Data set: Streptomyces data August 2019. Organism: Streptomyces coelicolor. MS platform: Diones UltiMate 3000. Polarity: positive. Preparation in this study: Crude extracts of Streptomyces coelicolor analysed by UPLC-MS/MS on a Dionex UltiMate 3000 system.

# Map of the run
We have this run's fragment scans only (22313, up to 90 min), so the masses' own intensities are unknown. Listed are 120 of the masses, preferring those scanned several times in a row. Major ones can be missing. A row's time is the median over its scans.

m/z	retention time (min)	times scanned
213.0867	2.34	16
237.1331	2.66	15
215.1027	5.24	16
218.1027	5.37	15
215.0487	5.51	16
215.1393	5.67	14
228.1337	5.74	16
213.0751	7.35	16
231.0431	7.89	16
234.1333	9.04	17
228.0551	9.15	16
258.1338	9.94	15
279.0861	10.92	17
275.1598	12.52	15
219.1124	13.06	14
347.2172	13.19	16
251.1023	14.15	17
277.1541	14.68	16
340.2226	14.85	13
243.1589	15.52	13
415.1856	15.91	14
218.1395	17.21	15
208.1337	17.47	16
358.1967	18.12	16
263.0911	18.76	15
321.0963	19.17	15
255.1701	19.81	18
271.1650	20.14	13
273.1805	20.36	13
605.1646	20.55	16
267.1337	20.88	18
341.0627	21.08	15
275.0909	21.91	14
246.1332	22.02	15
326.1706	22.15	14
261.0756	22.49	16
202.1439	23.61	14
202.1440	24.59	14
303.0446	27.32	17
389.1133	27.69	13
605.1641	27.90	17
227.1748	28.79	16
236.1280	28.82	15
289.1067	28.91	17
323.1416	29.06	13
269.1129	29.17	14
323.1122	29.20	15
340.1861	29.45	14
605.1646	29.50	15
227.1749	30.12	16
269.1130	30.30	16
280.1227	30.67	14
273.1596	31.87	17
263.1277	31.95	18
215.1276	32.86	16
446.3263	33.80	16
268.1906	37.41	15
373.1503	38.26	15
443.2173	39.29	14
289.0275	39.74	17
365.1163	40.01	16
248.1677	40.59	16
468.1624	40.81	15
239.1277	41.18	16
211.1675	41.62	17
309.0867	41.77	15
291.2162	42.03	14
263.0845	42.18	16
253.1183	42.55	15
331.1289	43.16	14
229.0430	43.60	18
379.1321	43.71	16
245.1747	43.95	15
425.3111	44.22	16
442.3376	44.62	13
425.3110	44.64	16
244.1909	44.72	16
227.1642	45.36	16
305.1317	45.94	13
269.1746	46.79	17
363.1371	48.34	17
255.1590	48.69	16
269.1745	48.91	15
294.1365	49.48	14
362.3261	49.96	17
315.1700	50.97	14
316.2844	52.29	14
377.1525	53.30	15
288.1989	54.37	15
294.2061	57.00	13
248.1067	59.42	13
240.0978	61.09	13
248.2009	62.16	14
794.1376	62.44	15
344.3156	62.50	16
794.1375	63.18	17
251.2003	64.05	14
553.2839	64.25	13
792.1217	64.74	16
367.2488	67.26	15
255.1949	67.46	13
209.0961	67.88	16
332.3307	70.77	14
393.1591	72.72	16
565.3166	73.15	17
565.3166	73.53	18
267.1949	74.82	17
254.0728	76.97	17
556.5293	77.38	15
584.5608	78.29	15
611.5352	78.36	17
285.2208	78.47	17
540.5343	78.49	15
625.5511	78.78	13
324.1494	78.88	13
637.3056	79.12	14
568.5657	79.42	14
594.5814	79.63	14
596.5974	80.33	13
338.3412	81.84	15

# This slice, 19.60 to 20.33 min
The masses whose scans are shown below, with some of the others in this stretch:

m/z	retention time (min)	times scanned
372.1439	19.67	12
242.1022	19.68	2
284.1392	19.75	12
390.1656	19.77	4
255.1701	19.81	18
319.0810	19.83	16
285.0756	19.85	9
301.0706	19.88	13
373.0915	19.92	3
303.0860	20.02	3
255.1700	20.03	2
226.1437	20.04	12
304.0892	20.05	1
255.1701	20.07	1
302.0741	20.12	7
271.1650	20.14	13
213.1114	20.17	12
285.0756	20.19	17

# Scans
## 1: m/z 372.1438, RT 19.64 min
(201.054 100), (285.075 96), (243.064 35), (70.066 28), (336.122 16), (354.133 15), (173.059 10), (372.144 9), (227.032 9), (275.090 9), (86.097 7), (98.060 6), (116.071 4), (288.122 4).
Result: C20H22NO6+; most likely C20H21NO6 as [M+H]+. No structure assigned. Confidence 0.86.
Peak assignments: 70.066: C4H8N+; 86.097: C5H12N+; 98.060: C5H8NO+; 173.059: C11H9O2+; 201.054: C12H9O3+; 227.032: C13H7O4+; 243.064: C14H11O4+; 275.090: C15H15O5+; 285.075: C16H13O5+; 336.122: C20H18NO4+; 354.133: C20H20NO5+; 372.144: C20H22NO6+ (precursor)

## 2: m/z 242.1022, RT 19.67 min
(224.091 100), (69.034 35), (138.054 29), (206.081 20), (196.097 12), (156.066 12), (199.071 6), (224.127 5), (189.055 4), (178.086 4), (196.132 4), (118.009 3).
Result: C11H16NO5+; most likely C11H15NO5 as [M+H]+. No structure assigned. Confidence 0.86.
Peak assignments: 69.034: C4H5O+; 138.054: C7H8NO2+; 156.066: C7H10NO3+; 196.097: C10H14NO3+; 206.081: C11H12NO3+; 224.091: C11H14NO4+

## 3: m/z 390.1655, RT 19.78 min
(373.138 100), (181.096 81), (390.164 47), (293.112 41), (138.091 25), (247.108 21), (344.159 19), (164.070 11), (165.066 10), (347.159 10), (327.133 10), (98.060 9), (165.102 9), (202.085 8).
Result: C19H24N3O6+; most likely C19H23N3O6 as [M+H]+. No structure assigned. Confidence 0.84. Class: Carboxylic acids and derivatives.
Peak assignments: 98.060: C5H8NO+; 138.091: C8H12NO+; 164.070: C9H10NO2+; 165.066: C8H9N2O2+; 165.102: C9H13N2O+; 181.096: C9H13N2O2+; 202.085: C12H12NO2+; 247.108: C13H15N2O3+; 293.112: C14H17N2O5+; 327.133: C18H19N2O4+; 344.159: C18H22N3O4+; 347.159: C18H23N2O5+; 373.138: C19H21N2O6+; 390.164: C19H24N3O6+ (precursor)

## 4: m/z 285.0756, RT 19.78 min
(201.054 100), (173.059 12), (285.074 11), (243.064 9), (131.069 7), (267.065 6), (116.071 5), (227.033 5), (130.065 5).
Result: C16H13O5+; most likely C16H12O5 as [M+H]+. No structure assigned. Confidence 0.95.
Peak assignments: 173.059: C11H9O2+; 201.054: C12H9O3+; 227.033: C13H7O4+; 243.064: C14H11O4+; 267.065: C16H11O4+; 285.074: C16H13O5+ (precursor)
Chance of each structure for C16H12O5 [M+H]+: 5-[(4-hydroxy-6-oxopyran-2-yl)methyl]-2-methylchromen-4-one, Cc1cc(=O)c2c(Cc3cc(O)cc(=O)o3)cccc2o1 0.36; Dehydromutactin, Cc1cc(O)c2c(O)cccc2c1-c1cc(O)cc(=O)o1 0.12; other 0.52

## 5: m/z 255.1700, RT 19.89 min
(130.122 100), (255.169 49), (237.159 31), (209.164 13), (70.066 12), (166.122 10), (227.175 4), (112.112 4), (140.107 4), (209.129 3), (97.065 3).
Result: C13H23N2O3+; most likely C13H22N2O3 as [M+H]+. No structure assigned. Confidence 0.78. Class: Carboxylic acids and derivatives.
Peak assignments: 70.066: C4H8N+; 130.122: C7H16NO+; 166.122: C10H16NO+; 209.164: C12H21N2O+; 227.175: C12H23N2O2+; 237.159: C13H21N2O2+; 255.169: C13H23N2O3+ (precursor)

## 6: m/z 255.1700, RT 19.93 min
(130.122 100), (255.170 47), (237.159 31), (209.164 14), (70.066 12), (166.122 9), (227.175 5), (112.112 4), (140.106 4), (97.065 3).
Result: C13H23N2O3+; most likely C13H22N2O3 as [M+H]+. No structure assigned. Confidence 0.78.
Peak assignments: 70.066: C4H8N+; 130.122: C7H16NO+; 166.122: C10H16NO+; 209.164: C12H21N2O+; 227.175: C12H23N2O2+; 237.159: C13H21N2O2+; 255.170: C13H23N2O3+ (precursor)

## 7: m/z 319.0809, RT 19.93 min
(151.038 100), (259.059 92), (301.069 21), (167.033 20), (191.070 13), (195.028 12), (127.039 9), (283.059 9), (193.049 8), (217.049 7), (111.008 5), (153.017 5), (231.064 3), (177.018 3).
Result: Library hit: Octoketide 4b; C16H14O7; [M+H]+; Cc1cc(O)cc2c1C(=O)CC(O)(Cc1cc(=O)cc(O)o1)O2.
Peak assignments: 111.008: C5H3O3+ from *c1cc(=O)cc(O)o1; 127.039: C6H7O3+ from *Cc1cc(=O)cc(O)o1; 151.038: C8H7O3+; 153.017: C7H5O4+; 191.070: C11H11O3+; 193.049: C10H9O4+ from *C1(O)CC(=O)c2c(C)cc(O)cc2O1; 195.028: C9H7O5+; 217.049: C12H9O4+; 259.059: C14H11O5+; 301.069: C16H13O6+

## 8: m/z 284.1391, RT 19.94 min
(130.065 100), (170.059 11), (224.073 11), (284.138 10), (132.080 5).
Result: Level 2: cyclo(L-Trp-L-Pro) | C16H17N3O2 | [M+H]+ | O=C1NC(Cc2c[nH]c3ccccc23)C(=O)N2CCCC12. Compound class: Organic acids and derivatives > Carboxylic acids and derivatives.
Peak assignments: 130.065: C9H8N+ indolylmethyl (quinolinium); 132.080: C9H10N+ from *Cc1c[nH]c2ccccc12; 170.059: C11H8NO+; 284.138: C16H18N3O2+ (precursor)

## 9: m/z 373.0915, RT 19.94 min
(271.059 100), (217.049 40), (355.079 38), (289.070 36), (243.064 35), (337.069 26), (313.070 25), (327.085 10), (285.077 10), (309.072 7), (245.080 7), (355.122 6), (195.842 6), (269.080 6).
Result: Ion formula C19H17O8+; adduct and structure open. Confidence 0.94.
Peak assignments: 217.049: C12H9O4+; 243.064: C14H11O4+; 245.080: C14H13O4+; 269.080: C16H13O4+; 271.059: C15H11O5+; 289.070: C15H13O6+; 313.070: C17H13O6+; 327.085: C18H15O6+; 337.069: C19H13O6+; 355.079: C19H15O7+

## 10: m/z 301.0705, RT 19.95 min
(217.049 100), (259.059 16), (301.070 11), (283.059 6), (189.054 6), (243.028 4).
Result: Ion formula C16H13O6+; adduct and structure open. Confidence 1.00.
Peak assignments: 189.054: C11H9O3+; 217.049: C12H9O4+; 259.059: C14H11O5+; 283.059: C16H11O5+; 301.070: C16H13O6+ (precursor)

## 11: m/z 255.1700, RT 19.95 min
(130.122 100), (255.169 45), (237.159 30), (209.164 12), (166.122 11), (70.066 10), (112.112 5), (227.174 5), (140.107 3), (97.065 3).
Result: C13H23N2O3+; most likely C13H22N2O3 as [M+H]+. No structure assigned. Confidence 0.78.
Peak assignments: 70.066: C4H8N+; 112.112: C7H14N+; 130.122: C7H16NO+; 166.122: C10H16NO+; 209.164: C12H21N2O+; 227.174: C12H23N2O2+; 237.159: C13H21N2O2+; 255.169: C13H23N2O3+ (precursor)

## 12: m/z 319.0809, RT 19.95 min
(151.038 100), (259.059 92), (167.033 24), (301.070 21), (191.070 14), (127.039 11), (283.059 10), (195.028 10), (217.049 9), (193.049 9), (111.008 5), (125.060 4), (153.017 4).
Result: Putatively Octoketide 4b (C16H14O7, [M+H]+): Cc1cc(O)cc2c1C(=O)CC(O)(Cc1cc(=O)cc(O)o1)O2. Compound class: Organoheterocyclic compounds / Benzopyrans.
Peak assignments: 111.008: C5H3O3+ from *c1cc(=O)cc(O)o1; 125.060: C7H9O2+; 127.039: C6H7O3+ from *Cc1cc(=O)cc(O)o1; 151.038: C8H7O3+; 153.017: C7H5O4+; 191.070: C11H11O3+; 193.049: C10H9O4+ from *C1(O)CC(=O)c2c(C)cc(O)cc2O1; 195.028: C9H7O5+; 217.049: C12H9O4+; 259.059: C14H11O5+; 301.070: C16H13O6+

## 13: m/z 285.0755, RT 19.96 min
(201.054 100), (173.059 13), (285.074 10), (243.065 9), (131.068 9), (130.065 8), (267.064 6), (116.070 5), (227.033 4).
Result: C16H13O5+; most likely C16H12O5 as [M+H]+. No structure assigned. Confidence 0.95.
Peak assignments: 173.059: C11H9O2+; 201.054: C12H9O3+; 243.065: C14H11O4+; 267.064: C16H11O4+; 285.074: C16H13O5+ (precursor)
Chance of each structure for C16H12O5 [M+H]+: 5-[(4-hydroxy-6-oxopyran-2-yl)methyl]-2-methylchromen-4-one, Cc1cc(=O)c2c(Cc3cc(O)cc(=O)o3)cccc2o1 0.20; Dehydromutactin, Cc1cc(O)c2c(O)cccc2c1-c1cc(O)cc(=O)o1 0.12; other 0.68

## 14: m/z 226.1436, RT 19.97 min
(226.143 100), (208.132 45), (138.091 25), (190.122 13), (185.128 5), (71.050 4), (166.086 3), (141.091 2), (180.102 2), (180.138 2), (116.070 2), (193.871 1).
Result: C12H20NO3+; most likely C12H19NO3 as [M+H]+. No structure assigned. Confidence 0.96.
Peak assignments: 71.050: C4H7O+; 138.091: C8H12NO+; 141.091: C8H13O2+; 166.086: C9H12NO2+; 180.102: C10H14NO2+; 180.138: C11H18NO+; 190.122: C12H16NO+; 208.132: C12H18NO2+; 226.143: C12H20NO3+ (precursor)

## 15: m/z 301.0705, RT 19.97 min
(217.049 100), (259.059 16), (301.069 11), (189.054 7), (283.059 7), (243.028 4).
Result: Ion formula C16H13O6+; adduct and structure open. Confidence 1.00.
Peak assignments: 189.054: C11H9O3+; 217.049: C12H9O4+; 243.028: C13H7O5+; 259.059: C14H11O5+; 283.059: C16H11O5+; 301.069: C16H13O6+ (precursor)

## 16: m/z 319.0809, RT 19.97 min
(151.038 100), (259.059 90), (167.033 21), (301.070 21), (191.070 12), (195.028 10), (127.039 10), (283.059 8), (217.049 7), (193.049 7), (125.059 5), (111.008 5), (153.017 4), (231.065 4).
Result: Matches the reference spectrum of Octoketide 4b. Formula C16H14O7, ion [M+H]+, structure Cc1cc(O)cc2c1C(=O)CC(O)(Cc1cc(=O)cc(O)o1)O2.
Peak assignments: 111.008: C5H3O3+ from *c1cc(=O)cc(O)o1; 125.059: C7H9O2+; 127.039: C6H7O3+ from *Cc1cc(=O)cc(O)o1; 151.038: C8H7O3+; 153.017: C7H5O4+; 191.070: C11H11O3+; 193.049: C10H9O4+ from *C1(O)CC(=O)c2c(C)cc(O)cc2O1; 195.028: C9H7O5+; 217.049: C12H9O4+; 259.059: C14H11O5+; 301.070: C16H13O6+

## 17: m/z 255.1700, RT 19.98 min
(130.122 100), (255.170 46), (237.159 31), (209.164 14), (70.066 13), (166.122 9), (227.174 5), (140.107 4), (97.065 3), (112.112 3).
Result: C13H23N2O3+; most likely C13H22N2O3 as [M+H]+. No structure assigned. Confidence 0.78. Class: Carboxylic acids and derivatives.
Peak assignments: 70.066: C4H8N+; 130.122: C7H16NO+; 140.107: C8H14NO+; 166.122: C10H16NO+; 209.164: C12H21N2O+; 227.174: C12H23N2O2+; 237.159: C13H21N2O2+; 255.170: C13H23N2O3+ (precursor)

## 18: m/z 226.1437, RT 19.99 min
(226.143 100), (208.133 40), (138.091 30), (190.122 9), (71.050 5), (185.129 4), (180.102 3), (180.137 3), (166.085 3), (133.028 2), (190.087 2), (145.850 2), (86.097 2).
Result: C12H20NO3+; most likely C12H19NO3 as [M+H]+. No structure assigned. Confidence 0.96.
Peak assignments: 71.050: C4H7O+; 86.097: C5H12N+; 138.091: C8H12NO+; 166.085: C9H12NO2+; 180.102: C10H14NO2+; 180.137: C11H18NO+; 190.122: C12H16NO+; 208.133: C12H18NO2+; 226.143: C12H20NO3+ (precursor)

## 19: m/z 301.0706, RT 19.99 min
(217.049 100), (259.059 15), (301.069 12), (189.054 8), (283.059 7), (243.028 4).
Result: Ion formula C16H13O6+; adduct and structure open. Confidence 1.00.
Peak assignments: 189.054: C11H9O3+; 217.049: C12H9O4+; 259.059: C14H11O5+; 283.059: C16H11O5+; 301.069: C16H13O6+ (precursor)

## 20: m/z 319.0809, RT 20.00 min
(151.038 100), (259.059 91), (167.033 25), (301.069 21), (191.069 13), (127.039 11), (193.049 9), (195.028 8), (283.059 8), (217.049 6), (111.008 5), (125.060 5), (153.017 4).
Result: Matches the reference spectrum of Octoketide 4b. Formula C16H14O7, ion [M+H]+, structure c1(O)cc(=O)cc(CC2(O)CC(=O)c3c(C)cc(O)cc3O2)o1. Class: Benzopyrans.
Peak assignments: 111.008: C5H3O3+ from *c1cc(=O)cc(O)o1; 125.060: C7H9O2+; 127.039: C6H7O3+ from *Cc1cc(=O)cc(O)o1; 151.038: C8H7O3+; 153.017: C7H5O4+; 191.069: C11H11O3+; 193.049: C10H9O4+ from *C1(O)CC(=O)c2c(C)cc(O)cc2O1; 195.028: C9H7O5+; 217.049: C12H9O4+; 259.059: C14H11O5+; 301.069: C16H13O6+

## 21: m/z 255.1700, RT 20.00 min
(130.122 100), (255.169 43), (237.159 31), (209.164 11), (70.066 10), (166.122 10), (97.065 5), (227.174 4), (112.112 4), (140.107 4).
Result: C13H23N2O3+; most likely C13H22N2O3 as [M+H]+. No structure assigned. Confidence 0.78. Class: Carboxylic acids and derivatives.
Peak assignments: 70.066: C4H8N+; 97.065: C6H9O+; 112.112: C7H14N+; 130.122: C7H16NO+; 166.122: C10H16NO+; 209.164: C12H21N2O+; 227.174: C12H23N2O2+; 237.159: C13H21N2O2+; 255.169: C13H23N2O3+ (precursor)

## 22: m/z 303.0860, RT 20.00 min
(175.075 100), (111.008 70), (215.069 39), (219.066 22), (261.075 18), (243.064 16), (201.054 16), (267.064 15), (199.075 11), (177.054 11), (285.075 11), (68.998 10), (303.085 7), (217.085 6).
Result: C16H15O6+; most likely C16H14O6 as [M+H]+. No structure assigned. Confidence 0.97.
Peak assignments: 68.998: C3HO2+; 111.008: C5H3O3+; 175.075: C11H11O2+; 177.054: C10H9O3+; 199.075: C13H11O2+; 201.054: C12H9O3+; 215.069: C13H11O3+; 217.085: C13H13O3+; 219.066: C12H11O4+; 243.064: C14H11O4+; 261.075: C14H13O5+; 267.064: C16H11O4+; 285.075: C16H13O5+; 303.085: C16H15O6+ (precursor)
Chance of each structure for C16H14O6 [M+H]+: CC1(O)CC(=O)c2c(Cc3cc(O)cc(=O)o3)cccc2O1 0.26; Mutactin, Cc1cc(O)c2c(c1-c1cc(=O)cc(O)o1)CC(O)CC2=O 0.11; CC1(O)CC(=O)c2c(O)cccc2C1c1cc(O)cc(=O)o1 0.11; other 0.52

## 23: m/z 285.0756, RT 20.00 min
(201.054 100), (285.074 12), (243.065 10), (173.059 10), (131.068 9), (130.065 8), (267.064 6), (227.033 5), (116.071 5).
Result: C16H13O5+; most likely C16H12O5 as [M+H]+. No structure assigned. Confidence 0.95.
Peak assignments: 173.059: C11H9O2+; 201.054: C12H9O3+; 227.033: C13H7O4+; 243.065: C14H11O4+; 267.064: C16H11O4+; 285.074: C16H13O5+ (precursor)
Chance of each structure for C16H12O5 [M+H]+: 5-[(4-hydroxy-6-oxopyran-2-yl)methyl]-2-methylchromen-4-one, Cc1cc(=O)c2c(Cc3cc(O)cc(=O)o3)cccc2o1 0.36; Dehydromutactin, Cc1cc(O)c2c(O)cccc2c1-c1cc(O)cc(=O)o1 0.12; other 0.52

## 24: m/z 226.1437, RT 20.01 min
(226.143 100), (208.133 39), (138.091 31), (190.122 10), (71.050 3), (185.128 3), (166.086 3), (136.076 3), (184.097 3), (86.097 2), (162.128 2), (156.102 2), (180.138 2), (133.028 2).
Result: C12H20NO3+; most likely C12H19NO3 as [M+H]+. No structure assigned. Confidence 0.95.
Peak assignments: 71.050: C4H7O+; 86.097: C5H12N+; 136.076: C8H10NO+; 138.091: C8H12NO+; 156.102: C8H14NO2+; 162.128: C11H16N+; 166.086: C9H12NO2+; 180.138: C11H18NO+; 184.097: C9H14NO3+; 190.122: C12H16NO+; 208.133: C12H18NO2+; 226.143: C12H20NO3+ (precursor)

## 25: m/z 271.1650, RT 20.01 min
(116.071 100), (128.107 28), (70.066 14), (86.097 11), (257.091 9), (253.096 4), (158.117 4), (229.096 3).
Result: C13H23N2O4+; most likely C13H22N2O4 as [M+H]+. No structure assigned. Confidence 0.98. Class: Carboxylic acids and derivatives.
Peak assignments: 70.066: C4H8N+; 86.097: C5H12N+; 116.071: C5H10NO2+; 128.107: C7H14NO+
Chance of each structure for C13H22N2O4 [M+H]+: CC(=O)NC(CC(C)C)C(=O)N1CCCC1C(=O)O 0.10; CCC(C)C(NC(C)=O)C(=O)N1CCCC1C(=O)O (in silico) 0.07; other 0.83

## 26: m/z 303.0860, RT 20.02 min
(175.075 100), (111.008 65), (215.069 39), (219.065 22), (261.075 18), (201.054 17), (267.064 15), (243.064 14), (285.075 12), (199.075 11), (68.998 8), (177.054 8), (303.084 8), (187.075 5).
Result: C16H15O6+; most likely C16H14O6 as [M+H]+. No structure assigned. Confidence 0.98.
Peak assignments: 68.998: C3HO2+; 111.008: C5H3O3+; 175.075: C11H11O2+; 177.054: C10H9O3+; 187.075: C12H11O2+; 199.075: C13H11O2+; 201.054: C12H9O3+; 215.069: C13H11O3+; 219.065: C12H11O4+; 243.064: C14H11O4+; 261.075: C14H13O5+; 267.064: C16H11O4+; 285.075: C16H13O5+; 303.084: C16H15O6+ (precursor)
Chance of each structure for C16H14O6 [M+H]+: CC1(O)CC(=O)c2c(Cc3cc(O)cc(=O)o3)cccc2O1 0.26; Mutactin, Cc1cc(O)c2c(c1-c1cc(=O)cc(O)o1)CC(O)CC2=O 0.11; CC1(O)CC(=O)c2c(O)cccc2C1c1cc(O)cc(=O)o1 0.11; other 0.52

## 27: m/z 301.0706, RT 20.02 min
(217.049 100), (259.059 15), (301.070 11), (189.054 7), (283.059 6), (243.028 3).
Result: Ion formula C16H13O6+; adduct and structure open. Confidence 1.00.
Peak assignments: 189.054: C11H9O3+; 217.049: C12H9O4+; 259.059: C14H11O5+; 283.059: C16H11O5+; 301.070: C16H13O6+ (precursor)

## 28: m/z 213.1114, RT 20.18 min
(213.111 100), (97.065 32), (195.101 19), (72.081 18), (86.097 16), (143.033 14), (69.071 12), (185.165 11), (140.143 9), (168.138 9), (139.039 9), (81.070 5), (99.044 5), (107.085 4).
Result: Losses from the precursor: H2O to 195.101. Small ions: 107.085 C8H11+, 99.044 C5H7O2+, 97.065 C6H9O+, 81.070 C6H9+, 72.081 C4H10N+, 69.071 C5H9+.

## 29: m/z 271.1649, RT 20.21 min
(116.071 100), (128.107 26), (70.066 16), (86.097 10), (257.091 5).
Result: C13H23N2O4+; most likely C13H22N2O4 as [M+H]+. No structure assigned. Confidence 0.99.
Peak assignments: 70.066: C4H8N+; 86.097: C5H12N+; 116.071: C5H10NO2+; 128.107: C7H14NO+
Chance of each structure for C13H22N2O4 [M+H]+: CC(=O)NC(CC(C)C)C(=O)N1CCCC1C(=O)O 0.10; CCC(C)C(NC(C)=O)C(=O)N1CCCC1C(=O)O (in silico) 0.07; other 0.83

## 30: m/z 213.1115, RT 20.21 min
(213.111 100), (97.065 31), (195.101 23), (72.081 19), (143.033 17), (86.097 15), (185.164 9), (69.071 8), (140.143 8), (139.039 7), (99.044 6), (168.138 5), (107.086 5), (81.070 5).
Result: Losses from the precursor: H2O to 195.101. Small ions: 107.086 C8H11+, 99.044 C5H7O2+, 97.065 C6H9O+, 81.070 C6H9+, 72.081 C4H10N+, 69.071 C5H9+.

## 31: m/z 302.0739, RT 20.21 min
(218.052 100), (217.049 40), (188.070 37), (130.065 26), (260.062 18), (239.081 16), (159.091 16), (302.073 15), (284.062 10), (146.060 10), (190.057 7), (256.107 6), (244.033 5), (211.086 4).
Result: Ion formula C16H13O6+; adduct and structure open. The selected precursor is its M+1 isotope peak.

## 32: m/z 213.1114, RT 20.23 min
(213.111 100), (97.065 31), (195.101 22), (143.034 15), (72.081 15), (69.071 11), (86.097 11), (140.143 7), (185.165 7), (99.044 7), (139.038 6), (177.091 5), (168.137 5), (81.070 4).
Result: Losses from the precursor: H2O to 195.101, 2 H2O to 177.091. Small ions: 99.044 C5H7O2+, 97.065 C6H9O+, 81.070 C6H9+, 72.081 C4H10N+, 69.071 C5H9+.

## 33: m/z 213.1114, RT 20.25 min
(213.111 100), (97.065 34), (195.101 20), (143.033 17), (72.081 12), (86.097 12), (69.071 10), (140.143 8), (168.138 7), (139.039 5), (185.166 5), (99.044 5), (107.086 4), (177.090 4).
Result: Losses from the precursor: H2O to 195.101, 2 H2O to 177.090. Small ions: 107.086 C8H11+, 99.044 C5H7O2+, 97.065 C6H9O+, 72.081 C4H10N+, 69.071 C5H9+.

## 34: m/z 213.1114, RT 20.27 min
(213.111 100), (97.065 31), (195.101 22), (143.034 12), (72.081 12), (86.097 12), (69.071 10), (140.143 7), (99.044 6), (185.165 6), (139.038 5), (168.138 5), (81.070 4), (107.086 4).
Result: Losses from the precursor: H2O to 195.101. Small ions: 107.086 C8H11+, 99.044 C5H7O2+, 97.065 C6H9O+, 81.070 C6H9+, 72.081 C4H10N+, 69.071 C5H9+.

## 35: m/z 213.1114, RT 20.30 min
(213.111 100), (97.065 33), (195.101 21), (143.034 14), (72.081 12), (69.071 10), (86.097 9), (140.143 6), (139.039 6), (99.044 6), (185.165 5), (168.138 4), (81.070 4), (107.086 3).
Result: Losses from the precursor: H2O to 195.101. Small ions: 107.086 C8H11+, 99.044 C5H7O2+, 97.065 C6H9O+, 81.070 C6H9+, 72.081 C4H10N+, 69.071 C5H9+.

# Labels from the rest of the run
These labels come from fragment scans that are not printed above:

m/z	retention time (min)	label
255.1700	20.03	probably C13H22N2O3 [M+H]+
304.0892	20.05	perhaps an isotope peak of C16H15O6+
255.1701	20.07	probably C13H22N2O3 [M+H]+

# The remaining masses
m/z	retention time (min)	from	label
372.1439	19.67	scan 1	probably C20H21NO6 [M+H]+
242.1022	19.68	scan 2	probably C11H15NO5 [M+H]+
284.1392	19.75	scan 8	putatively cyclo(L-Trp-L-Pro), C16H17N3O2 [M+H]+
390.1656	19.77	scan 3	probably C19H23N3O6 [M+H]+
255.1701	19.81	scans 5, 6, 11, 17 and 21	probably C13H22N2O3 [M+H]+
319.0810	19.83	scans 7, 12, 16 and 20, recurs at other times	putatively Octoketide 4b, C16H14O7 [M+H]+ (perhaps background, or a peak's tail)
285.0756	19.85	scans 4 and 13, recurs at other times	probably C16H12O5 [M+H]+ (perhaps background, or a peak's tail)
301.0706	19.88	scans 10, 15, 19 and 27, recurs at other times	C16H13O6+ (perhaps background, or a peak's tail)
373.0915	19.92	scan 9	C19H17O8+
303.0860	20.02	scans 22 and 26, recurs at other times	probably C16H14O6 [M+H]+ (perhaps background, or a peak's tail)
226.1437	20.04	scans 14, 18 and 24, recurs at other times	probably C12H19NO3 [M+H]+ (perhaps background, or a peak's tail)
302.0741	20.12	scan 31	perhaps an isotope peak of C16H13O6+
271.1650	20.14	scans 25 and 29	probably C13H22N2O4 [M+H]+
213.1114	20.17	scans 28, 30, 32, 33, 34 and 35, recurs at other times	unassigned (perhaps background, or a peak's tail)
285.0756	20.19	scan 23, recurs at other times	probably C16H12O5 [M+H]+ (perhaps background, or a peak's tail)